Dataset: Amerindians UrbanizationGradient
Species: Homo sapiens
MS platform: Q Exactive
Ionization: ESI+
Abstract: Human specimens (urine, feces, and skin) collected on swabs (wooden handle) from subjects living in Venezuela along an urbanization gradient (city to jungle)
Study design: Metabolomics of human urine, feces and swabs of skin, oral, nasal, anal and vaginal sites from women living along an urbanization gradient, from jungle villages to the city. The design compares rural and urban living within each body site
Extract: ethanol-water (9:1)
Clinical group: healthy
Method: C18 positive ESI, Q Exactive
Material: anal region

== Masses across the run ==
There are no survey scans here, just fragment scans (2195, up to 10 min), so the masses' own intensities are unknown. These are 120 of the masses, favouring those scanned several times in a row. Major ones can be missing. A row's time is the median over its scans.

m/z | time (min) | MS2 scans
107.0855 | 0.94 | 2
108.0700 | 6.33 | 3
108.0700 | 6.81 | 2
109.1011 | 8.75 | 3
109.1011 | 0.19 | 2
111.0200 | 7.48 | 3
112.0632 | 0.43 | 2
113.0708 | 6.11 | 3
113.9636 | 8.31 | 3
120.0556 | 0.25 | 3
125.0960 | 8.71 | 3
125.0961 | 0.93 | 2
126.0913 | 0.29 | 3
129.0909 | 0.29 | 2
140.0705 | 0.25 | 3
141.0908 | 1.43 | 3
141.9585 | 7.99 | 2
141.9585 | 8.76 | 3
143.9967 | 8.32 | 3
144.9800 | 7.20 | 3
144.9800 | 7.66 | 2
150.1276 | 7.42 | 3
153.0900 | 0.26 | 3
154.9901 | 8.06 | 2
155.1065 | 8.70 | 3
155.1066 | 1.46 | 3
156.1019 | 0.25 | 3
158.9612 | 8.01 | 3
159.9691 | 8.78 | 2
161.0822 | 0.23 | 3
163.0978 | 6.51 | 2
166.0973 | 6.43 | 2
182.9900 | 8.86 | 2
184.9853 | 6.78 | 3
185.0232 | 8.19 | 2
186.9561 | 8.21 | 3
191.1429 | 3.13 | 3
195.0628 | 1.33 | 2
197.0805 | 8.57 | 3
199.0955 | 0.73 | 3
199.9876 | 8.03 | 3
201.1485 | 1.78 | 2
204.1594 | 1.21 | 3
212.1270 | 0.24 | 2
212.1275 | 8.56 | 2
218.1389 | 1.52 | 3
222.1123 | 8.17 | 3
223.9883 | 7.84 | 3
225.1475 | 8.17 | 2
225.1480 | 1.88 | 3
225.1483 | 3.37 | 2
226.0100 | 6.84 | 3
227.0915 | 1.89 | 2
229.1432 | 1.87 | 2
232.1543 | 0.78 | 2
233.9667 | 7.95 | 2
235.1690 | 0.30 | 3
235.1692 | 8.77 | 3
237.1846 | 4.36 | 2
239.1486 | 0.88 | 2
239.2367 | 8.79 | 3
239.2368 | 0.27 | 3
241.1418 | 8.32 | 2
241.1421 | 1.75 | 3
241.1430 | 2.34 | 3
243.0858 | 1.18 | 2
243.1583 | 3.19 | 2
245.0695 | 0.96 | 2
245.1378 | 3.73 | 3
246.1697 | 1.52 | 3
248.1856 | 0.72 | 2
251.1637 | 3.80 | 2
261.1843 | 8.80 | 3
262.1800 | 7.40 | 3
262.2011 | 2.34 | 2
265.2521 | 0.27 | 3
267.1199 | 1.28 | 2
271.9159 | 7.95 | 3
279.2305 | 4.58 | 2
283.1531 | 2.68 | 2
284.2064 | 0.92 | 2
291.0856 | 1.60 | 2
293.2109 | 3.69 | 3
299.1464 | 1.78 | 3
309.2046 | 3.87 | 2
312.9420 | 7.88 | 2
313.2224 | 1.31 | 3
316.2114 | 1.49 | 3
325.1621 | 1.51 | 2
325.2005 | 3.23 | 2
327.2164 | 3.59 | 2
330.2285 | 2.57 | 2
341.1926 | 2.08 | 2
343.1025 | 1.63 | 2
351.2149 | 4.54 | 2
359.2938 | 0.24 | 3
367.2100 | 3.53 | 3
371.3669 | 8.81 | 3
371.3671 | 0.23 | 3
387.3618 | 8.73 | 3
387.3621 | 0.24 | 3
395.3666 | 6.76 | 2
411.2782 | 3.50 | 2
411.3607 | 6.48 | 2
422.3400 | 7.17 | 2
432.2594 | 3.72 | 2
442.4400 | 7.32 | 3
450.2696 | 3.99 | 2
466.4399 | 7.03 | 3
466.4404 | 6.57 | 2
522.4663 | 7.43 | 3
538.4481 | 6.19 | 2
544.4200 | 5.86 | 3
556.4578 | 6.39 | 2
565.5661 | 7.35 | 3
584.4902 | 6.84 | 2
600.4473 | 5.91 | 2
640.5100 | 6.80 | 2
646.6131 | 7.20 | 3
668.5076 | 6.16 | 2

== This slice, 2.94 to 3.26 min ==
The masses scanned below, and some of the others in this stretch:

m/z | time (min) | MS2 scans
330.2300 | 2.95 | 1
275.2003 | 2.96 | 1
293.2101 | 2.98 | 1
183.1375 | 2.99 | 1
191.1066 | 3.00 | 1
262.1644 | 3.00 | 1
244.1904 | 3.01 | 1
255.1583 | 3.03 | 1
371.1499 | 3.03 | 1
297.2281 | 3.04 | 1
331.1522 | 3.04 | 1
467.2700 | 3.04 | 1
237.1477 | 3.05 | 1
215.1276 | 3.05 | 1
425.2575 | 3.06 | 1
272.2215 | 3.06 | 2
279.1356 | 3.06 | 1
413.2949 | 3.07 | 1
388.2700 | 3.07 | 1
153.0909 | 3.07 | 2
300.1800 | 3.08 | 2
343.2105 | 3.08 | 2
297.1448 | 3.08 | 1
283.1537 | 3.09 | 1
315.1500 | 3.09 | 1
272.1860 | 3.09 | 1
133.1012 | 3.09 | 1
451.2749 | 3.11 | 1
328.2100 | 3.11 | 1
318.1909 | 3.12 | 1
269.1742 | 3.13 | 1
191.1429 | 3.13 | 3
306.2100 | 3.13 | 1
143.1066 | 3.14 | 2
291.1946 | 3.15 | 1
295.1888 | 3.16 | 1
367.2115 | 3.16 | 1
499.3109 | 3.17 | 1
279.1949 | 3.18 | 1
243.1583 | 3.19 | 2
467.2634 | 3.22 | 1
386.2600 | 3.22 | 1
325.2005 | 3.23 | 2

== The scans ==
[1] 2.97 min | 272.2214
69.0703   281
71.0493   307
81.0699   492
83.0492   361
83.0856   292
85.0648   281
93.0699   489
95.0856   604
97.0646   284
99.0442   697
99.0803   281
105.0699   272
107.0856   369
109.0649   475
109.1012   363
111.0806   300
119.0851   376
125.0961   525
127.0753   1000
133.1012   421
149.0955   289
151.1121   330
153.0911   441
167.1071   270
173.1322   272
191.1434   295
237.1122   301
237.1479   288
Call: Ion C15H30NO3+, likely [M+NH4]+ of C15H26O3; structure open.
Peak assignments: 69.0703 C5H9+; 71.0493 C4H7O+; 81.0699 C6H9+; 83.0492 C5H7O+; 83.0856 C6H11+; 85.0648 C5H9O+; 93.0699 C7H9+; 95.0856 C7H11+; 97.0646 C6H9O+; 99.0442 C5H7O2+; 99.0803 C6H11O+; 105.0699 C8H9+; 107.0856 C8H11+; 109.0649 C7H9O+; 109.1012 C8H13+; 111.0806 C7H11O+; 119.0851 C9H11+; 127.0753 C7H11O2+; 149.0955 C10H13O+; 173.1322 C13H17+; 191.1434 C13H19O+

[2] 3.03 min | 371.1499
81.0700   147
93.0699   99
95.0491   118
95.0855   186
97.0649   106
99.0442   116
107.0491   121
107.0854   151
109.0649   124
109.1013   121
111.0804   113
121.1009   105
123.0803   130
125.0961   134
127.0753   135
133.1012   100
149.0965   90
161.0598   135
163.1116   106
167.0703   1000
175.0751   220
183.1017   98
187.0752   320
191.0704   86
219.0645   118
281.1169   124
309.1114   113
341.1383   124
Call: Likely calcium adduct ion: CaC13H28N2O6Na+.

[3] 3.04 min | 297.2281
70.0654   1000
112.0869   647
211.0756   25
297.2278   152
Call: Formula candidates: C15H29N4O2+, score 0.60. The first would be C15H28N4O2 as [M+H]+. If C15H29N4O2+: assigned ions: 112.0869 C5H10N3+, 70.0654 C4H8N+.

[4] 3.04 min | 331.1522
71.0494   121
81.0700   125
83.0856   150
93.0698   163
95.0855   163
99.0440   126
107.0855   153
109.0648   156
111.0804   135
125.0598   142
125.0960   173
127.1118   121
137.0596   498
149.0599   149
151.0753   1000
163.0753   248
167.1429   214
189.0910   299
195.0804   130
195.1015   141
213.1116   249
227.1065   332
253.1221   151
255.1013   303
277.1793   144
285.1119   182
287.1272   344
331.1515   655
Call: Losses from the precursor: C2H6O to 285.1119. Low-mass fragments fit 107.0855 C8H11+, 95.0855 C7H11+, 93.0698 C7H9+, 83.0856 C6H11+, 81.0700 C6H9+, 71.0494 C4H7O+. Formula candidates: C19H23O5+, score 0.42. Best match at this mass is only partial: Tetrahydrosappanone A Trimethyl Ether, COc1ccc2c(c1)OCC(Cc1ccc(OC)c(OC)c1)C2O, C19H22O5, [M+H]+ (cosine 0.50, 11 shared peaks).

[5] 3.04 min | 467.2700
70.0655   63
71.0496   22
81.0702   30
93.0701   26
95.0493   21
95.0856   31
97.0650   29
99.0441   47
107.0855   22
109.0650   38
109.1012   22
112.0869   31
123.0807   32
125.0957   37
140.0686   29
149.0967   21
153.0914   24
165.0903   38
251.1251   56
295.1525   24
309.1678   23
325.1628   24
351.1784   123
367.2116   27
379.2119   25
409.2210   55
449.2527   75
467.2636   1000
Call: Low-mass fragments fit 149.0967 C10H13O+, 109.1012 C8H13+, 109.0650 C7H9O+, 107.0855 C8H11+, 97.0650 C6H9O+, 95.0856 C7H11+, 95.0493 C6H7O+, 93.0701 C7H9+, 81.0702 C6H9+, 71.0496 C4H7O+, 70.0655 C4H8N+.

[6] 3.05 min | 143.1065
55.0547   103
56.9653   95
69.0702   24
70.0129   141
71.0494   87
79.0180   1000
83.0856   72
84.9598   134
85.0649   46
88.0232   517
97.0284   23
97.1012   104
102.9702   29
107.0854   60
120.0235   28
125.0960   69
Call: Ion C8H15O2+, likely [M+H]+ of C8H14O2; structure open. Some main peaks are unassigned, so the spectrum may be mixed.

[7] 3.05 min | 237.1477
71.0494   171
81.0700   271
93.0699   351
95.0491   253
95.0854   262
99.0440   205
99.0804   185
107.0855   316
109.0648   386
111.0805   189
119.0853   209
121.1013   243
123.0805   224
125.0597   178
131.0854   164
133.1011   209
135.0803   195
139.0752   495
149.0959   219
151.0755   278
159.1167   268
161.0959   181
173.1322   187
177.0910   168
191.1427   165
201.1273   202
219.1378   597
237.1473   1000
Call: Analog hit: Dihydroartemisinin | CC1CCC2C(C)C(O)OC3OC4(C)CCC1C32OO4 | [M+H-2H2O]+ | delta -12.0000 | -C. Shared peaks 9, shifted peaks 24. Ion formula C14H21O3+. The link is tentative.
Peak assignments: 71.0494 C4H7O+; 81.0700 C6H9+; 93.0699 C7H9+; 95.0491 C6H7O+; 95.0854 C7H11+; 107.0855 C8H11+; 109.0648 C7H9O+; 111.0805 C7H11O+; 119.0853 C9H11+; 125.0597 C7H9O2+; 131.0854 C10H11+; 139.0752 C8H11O2+; 149.0959 C10H13O+; 151.0755 C9H11O2+; 159.1167 C12H15+; 161.0959 C11H13O+; 173.1322 C13H17+; 191.1427 C13H19O+; 201.1273 C14H17O+; 219.1378 C14H19O2+; 237.1473 C14H21O3+ precursor

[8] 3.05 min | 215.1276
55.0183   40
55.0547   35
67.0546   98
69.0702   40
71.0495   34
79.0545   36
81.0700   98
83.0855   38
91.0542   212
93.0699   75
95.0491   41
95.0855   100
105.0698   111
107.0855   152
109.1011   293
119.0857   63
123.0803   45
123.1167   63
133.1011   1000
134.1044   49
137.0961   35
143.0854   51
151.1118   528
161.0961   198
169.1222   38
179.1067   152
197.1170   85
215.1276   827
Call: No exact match. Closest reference: Dodecanedioic acid, O=C(O)CCCCCCCCCCC(=O)O ([M+H]+ 231.1591), shifted by -16.0313 (-CH4). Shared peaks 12, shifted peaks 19. So [M+H]+ of C11H18O4. The formula is firmer than the structure.
Peak assignments: 55.0183 C3H3O+; 55.0547 C4H7+; 67.0546 C5H7+; 69.0702 C5H9+; 71.0495 C4H7O+; 79.0545 C6H7+; 81.0700 C6H9+; 83.0855 C6H11+; 91.0542 C7H7+; 93.0699 C7H9+; 95.0491 C6H7O+; 95.0855 C7H11+; 105.0698 C8H9+; 107.0855 C8H11+; 109.1011 C8H13+; 119.0857 C9H11+; 123.1167 C9H15+; 143.0854 C11H11+; 151.1118 C10H15O+; 161.0961 C11H13O+; 169.1222 C10H17O2+; 179.1067 C11H15O2+; 197.1170 C11H17O3+; 215.1276 C11H19O4+ precursor

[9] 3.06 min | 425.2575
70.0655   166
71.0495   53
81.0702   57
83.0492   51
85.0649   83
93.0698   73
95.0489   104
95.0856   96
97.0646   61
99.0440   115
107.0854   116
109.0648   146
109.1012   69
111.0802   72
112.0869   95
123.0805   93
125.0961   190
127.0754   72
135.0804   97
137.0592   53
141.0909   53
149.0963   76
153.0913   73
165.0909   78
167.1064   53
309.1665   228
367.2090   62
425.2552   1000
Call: Low-mass fragments fit 149.0963 C10H13O+, 109.1012 C8H13+, 107.0854 C8H11+, 95.0856 C7H11+, 93.0698 C7H9+, 81.0702 C6H9+, 71.0495 C4H7O+, 70.0655 C4H8N+. Formula candidates: C21H37N4O3S+, score 0.16.

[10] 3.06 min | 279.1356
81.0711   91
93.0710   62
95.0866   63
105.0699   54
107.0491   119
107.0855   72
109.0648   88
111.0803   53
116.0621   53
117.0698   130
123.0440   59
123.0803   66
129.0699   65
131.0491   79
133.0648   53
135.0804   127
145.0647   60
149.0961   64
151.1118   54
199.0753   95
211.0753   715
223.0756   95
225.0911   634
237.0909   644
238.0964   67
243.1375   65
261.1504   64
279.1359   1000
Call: Low-mass fragments fit 129.0699 C10H9+, 117.0698 C9H9+, 107.0855 C8H11+, 105.0699 C8H9+.

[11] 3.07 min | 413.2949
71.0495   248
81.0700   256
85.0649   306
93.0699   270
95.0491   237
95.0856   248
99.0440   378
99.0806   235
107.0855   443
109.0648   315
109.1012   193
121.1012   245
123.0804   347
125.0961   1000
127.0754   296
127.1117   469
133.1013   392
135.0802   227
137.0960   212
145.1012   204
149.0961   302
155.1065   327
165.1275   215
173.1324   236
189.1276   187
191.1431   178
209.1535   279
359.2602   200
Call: Low-mass fragments fit 173.1324 C13H17+, 145.1012 C11H13+, 109.1012 C8H13+, 107.0855 C8H11+, 95.0856 C7H11+, 93.0699 C7H9+, 81.0700 C6H9+, 71.0495 C4H7O+.

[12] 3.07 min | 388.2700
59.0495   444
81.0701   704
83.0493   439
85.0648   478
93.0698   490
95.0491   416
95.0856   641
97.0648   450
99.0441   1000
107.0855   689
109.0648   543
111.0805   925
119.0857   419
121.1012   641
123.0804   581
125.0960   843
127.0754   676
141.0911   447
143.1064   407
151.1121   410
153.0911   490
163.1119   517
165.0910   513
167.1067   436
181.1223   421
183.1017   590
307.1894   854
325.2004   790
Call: Ion formula probably C20H38NO6+. A better scan would help confirm this.
Peak assignments: 59.0495 C3H7O+; 81.0701 C6H9+; 83.0493 C5H7O+; 85.0648 C5H9O+; 93.0698 C7H9+; 95.0491 C6H7O+; 95.0856 C7H11+; 97.0648 C6H9O+; 99.0441 C5H7O2+; 107.0855 C8H11+; 109.0648 C7H9O+; 111.0805 C7H11O+; 119.0857 C9H11+; 127.0754 C7H11O2+; 141.0911 C8H13O2+; 143.1064 C8H15O2+; 151.1121 C10H15O+; 153.0911 C9H13O2+; 163.1119 C11H15O+; 165.0910 C10H13O2+; 167.1067 C10H15O2+; 181.1223 C11H17O2+; 183.1017 C10H15O3+; 307.1894 C18H27O4+; 325.2004 C18H29O5+

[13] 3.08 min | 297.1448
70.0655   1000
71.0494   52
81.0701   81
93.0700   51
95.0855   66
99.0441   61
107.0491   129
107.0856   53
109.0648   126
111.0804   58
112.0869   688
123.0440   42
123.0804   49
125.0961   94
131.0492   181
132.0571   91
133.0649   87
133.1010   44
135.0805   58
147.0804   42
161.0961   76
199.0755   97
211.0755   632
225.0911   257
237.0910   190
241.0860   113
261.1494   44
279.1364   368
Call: Low-mass fragments fit 107.0856 C8H11+, 95.0855 C7H11+, 93.0700 C7H9+, 81.0701 C6H9+, 71.0494 C4H7O+, 70.0655 C4H8N+.

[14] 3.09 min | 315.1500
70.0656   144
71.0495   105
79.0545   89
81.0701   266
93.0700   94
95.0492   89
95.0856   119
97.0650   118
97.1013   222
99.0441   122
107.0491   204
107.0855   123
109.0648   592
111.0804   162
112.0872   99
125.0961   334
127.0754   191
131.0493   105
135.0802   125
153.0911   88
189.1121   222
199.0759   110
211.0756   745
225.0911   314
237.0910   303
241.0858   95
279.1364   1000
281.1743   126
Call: Low-mass fragments fit 107.0855 C8H11+, 97.1013 C7H13+, 97.0650 C6H9O+, 95.0856 C7H11+, 93.0700 C7H9+, 81.0701 C6H9+, 79.0545 C6H7+, 71.0495 C4H7O+, 70.0656 C4H8N+.

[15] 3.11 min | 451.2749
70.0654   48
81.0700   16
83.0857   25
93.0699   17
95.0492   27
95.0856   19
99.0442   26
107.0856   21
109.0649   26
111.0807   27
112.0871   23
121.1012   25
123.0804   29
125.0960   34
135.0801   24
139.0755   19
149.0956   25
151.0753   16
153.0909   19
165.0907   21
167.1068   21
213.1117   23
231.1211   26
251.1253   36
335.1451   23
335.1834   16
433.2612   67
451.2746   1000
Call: Low-mass fragments fit 111.0807 C7H11O+, 107.0856 C8H11+, 99.0442 C5H7O2+, 95.0856 C7H11+, 93.0699 C7H9+, 83.0857 C6H11+, 81.0700 C6H9+, 70.0654 C4H8N+.

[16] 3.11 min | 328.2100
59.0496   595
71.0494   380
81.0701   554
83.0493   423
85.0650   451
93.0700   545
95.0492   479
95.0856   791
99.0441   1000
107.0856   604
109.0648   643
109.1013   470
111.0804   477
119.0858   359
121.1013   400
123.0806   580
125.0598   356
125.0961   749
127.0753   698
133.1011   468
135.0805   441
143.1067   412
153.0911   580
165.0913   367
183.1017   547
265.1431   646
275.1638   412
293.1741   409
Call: Ion formula probably C17H30NO5+. A better scan would help confirm this.
Peak assignments: 59.0496 C3H7O+; 71.0494 C4H7O+; 81.0701 C6H9+; 83.0493 C5H7O+; 85.0650 C5H9O+; 93.0700 C7H9+; 95.0492 C6H7O+; 95.0856 C7H11+; 99.0441 C5H7O2+; 107.0856 C8H11+; 109.0648 C7H9O+; 109.1013 C8H13+; 111.0804 C7H11O+; 119.0858 C9H11+; 125.0598 C7H9O2+; 127.0753 C7H11O2+; 143.1067 C8H15O2+; 153.0911 C9H13O2+; 165.0913 C10H13O2+; 183.1017 C10H15O3+; 265.1431 C15H21O4+; 275.1638 C17H23O3+; 293.1741 C17H25O4+

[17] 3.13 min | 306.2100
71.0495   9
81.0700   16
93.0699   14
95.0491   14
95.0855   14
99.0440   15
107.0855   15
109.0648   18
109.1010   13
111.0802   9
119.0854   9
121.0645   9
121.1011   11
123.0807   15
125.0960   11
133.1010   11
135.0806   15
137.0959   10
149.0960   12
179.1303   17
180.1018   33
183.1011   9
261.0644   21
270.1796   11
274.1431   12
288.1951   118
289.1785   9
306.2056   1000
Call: Low-mass fragments fit 95.0855 C7H11+, 93.0699 C7H9+, 81.0700 C6H9+, 71.0495 C4H7O+.

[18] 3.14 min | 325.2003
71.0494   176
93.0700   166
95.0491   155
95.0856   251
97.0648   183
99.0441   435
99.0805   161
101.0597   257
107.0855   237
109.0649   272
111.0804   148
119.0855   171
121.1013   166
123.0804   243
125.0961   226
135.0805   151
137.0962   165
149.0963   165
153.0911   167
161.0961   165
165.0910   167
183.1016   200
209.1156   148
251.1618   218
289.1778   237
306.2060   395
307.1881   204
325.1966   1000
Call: Low-mass fragments fit 149.0963 C10H13O+, 119.0855 C9H11+, 107.0855 C8H11+, 95.0856 C7H11+, 93.0700 C7H9+, 71.0494 C4H7O+.

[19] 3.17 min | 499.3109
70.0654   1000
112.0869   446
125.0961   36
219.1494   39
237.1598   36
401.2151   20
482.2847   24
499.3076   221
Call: Low-mass fragments fit 70.0654 C4H8N+. Formula candidates: C24H43N4O7+, score 0.37.

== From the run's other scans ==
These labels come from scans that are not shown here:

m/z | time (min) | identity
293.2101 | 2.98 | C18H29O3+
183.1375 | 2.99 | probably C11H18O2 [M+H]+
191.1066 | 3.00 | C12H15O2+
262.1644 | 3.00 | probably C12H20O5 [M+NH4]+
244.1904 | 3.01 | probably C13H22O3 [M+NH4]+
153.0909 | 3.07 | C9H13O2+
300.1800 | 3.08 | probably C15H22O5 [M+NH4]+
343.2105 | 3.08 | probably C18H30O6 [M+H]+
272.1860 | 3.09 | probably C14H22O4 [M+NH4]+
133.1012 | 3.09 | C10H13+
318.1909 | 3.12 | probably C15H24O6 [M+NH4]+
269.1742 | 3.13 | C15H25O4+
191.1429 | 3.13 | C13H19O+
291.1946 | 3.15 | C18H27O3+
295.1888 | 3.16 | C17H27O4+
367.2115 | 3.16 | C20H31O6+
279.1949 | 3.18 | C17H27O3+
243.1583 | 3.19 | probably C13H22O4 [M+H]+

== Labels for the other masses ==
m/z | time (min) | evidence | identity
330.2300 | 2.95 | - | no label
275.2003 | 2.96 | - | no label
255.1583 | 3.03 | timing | probably [M+H]+ of the molecule that gives 272.1860 (C14H22O4)
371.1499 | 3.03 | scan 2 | probably a calcium adduct ion
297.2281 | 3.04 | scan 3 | no label
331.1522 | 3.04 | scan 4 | no label
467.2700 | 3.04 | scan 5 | no label
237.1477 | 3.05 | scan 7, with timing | probably [M+H-H2O]+ of the molecule that gives 272.1860 (C14H22O4)
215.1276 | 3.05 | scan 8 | probably C11H18O4 [M+H]+
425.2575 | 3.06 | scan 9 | no label
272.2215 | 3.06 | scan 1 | probably C15H26O3 [M+NH4]+
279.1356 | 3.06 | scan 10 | no label
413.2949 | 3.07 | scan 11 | no label
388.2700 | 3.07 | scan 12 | tentatively C20H38NO6+
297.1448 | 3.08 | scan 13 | no label
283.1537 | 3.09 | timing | probably [M+H-H2O]+ of the molecule that gives 318.1909 (C15H24O6)
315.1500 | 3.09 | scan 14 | no label
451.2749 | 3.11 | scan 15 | no label
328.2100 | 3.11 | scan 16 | tentatively C17H30NO5+
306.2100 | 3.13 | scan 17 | no label
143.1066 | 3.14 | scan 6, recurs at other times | probably C8H14O2 [M+H]+ (the spectrum may be mixed) (perhaps background, or a peak's tail)
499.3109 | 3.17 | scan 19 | no label
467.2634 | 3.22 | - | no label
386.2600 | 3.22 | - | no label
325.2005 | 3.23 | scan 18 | no label

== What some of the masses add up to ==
- At 3.09 min, 3 masses probably come from one molecule, C14H22O4: 272.1860 [M+NH4]+, 255.1583 [M+H]+ and 237.1477 [M+H-H2O]+.
- At 3.12 min, 2 masses probably come from one molecule, C15H24O6: 318.1909 [M+NH4]+ and 283.1537 [M+H-H2O]+.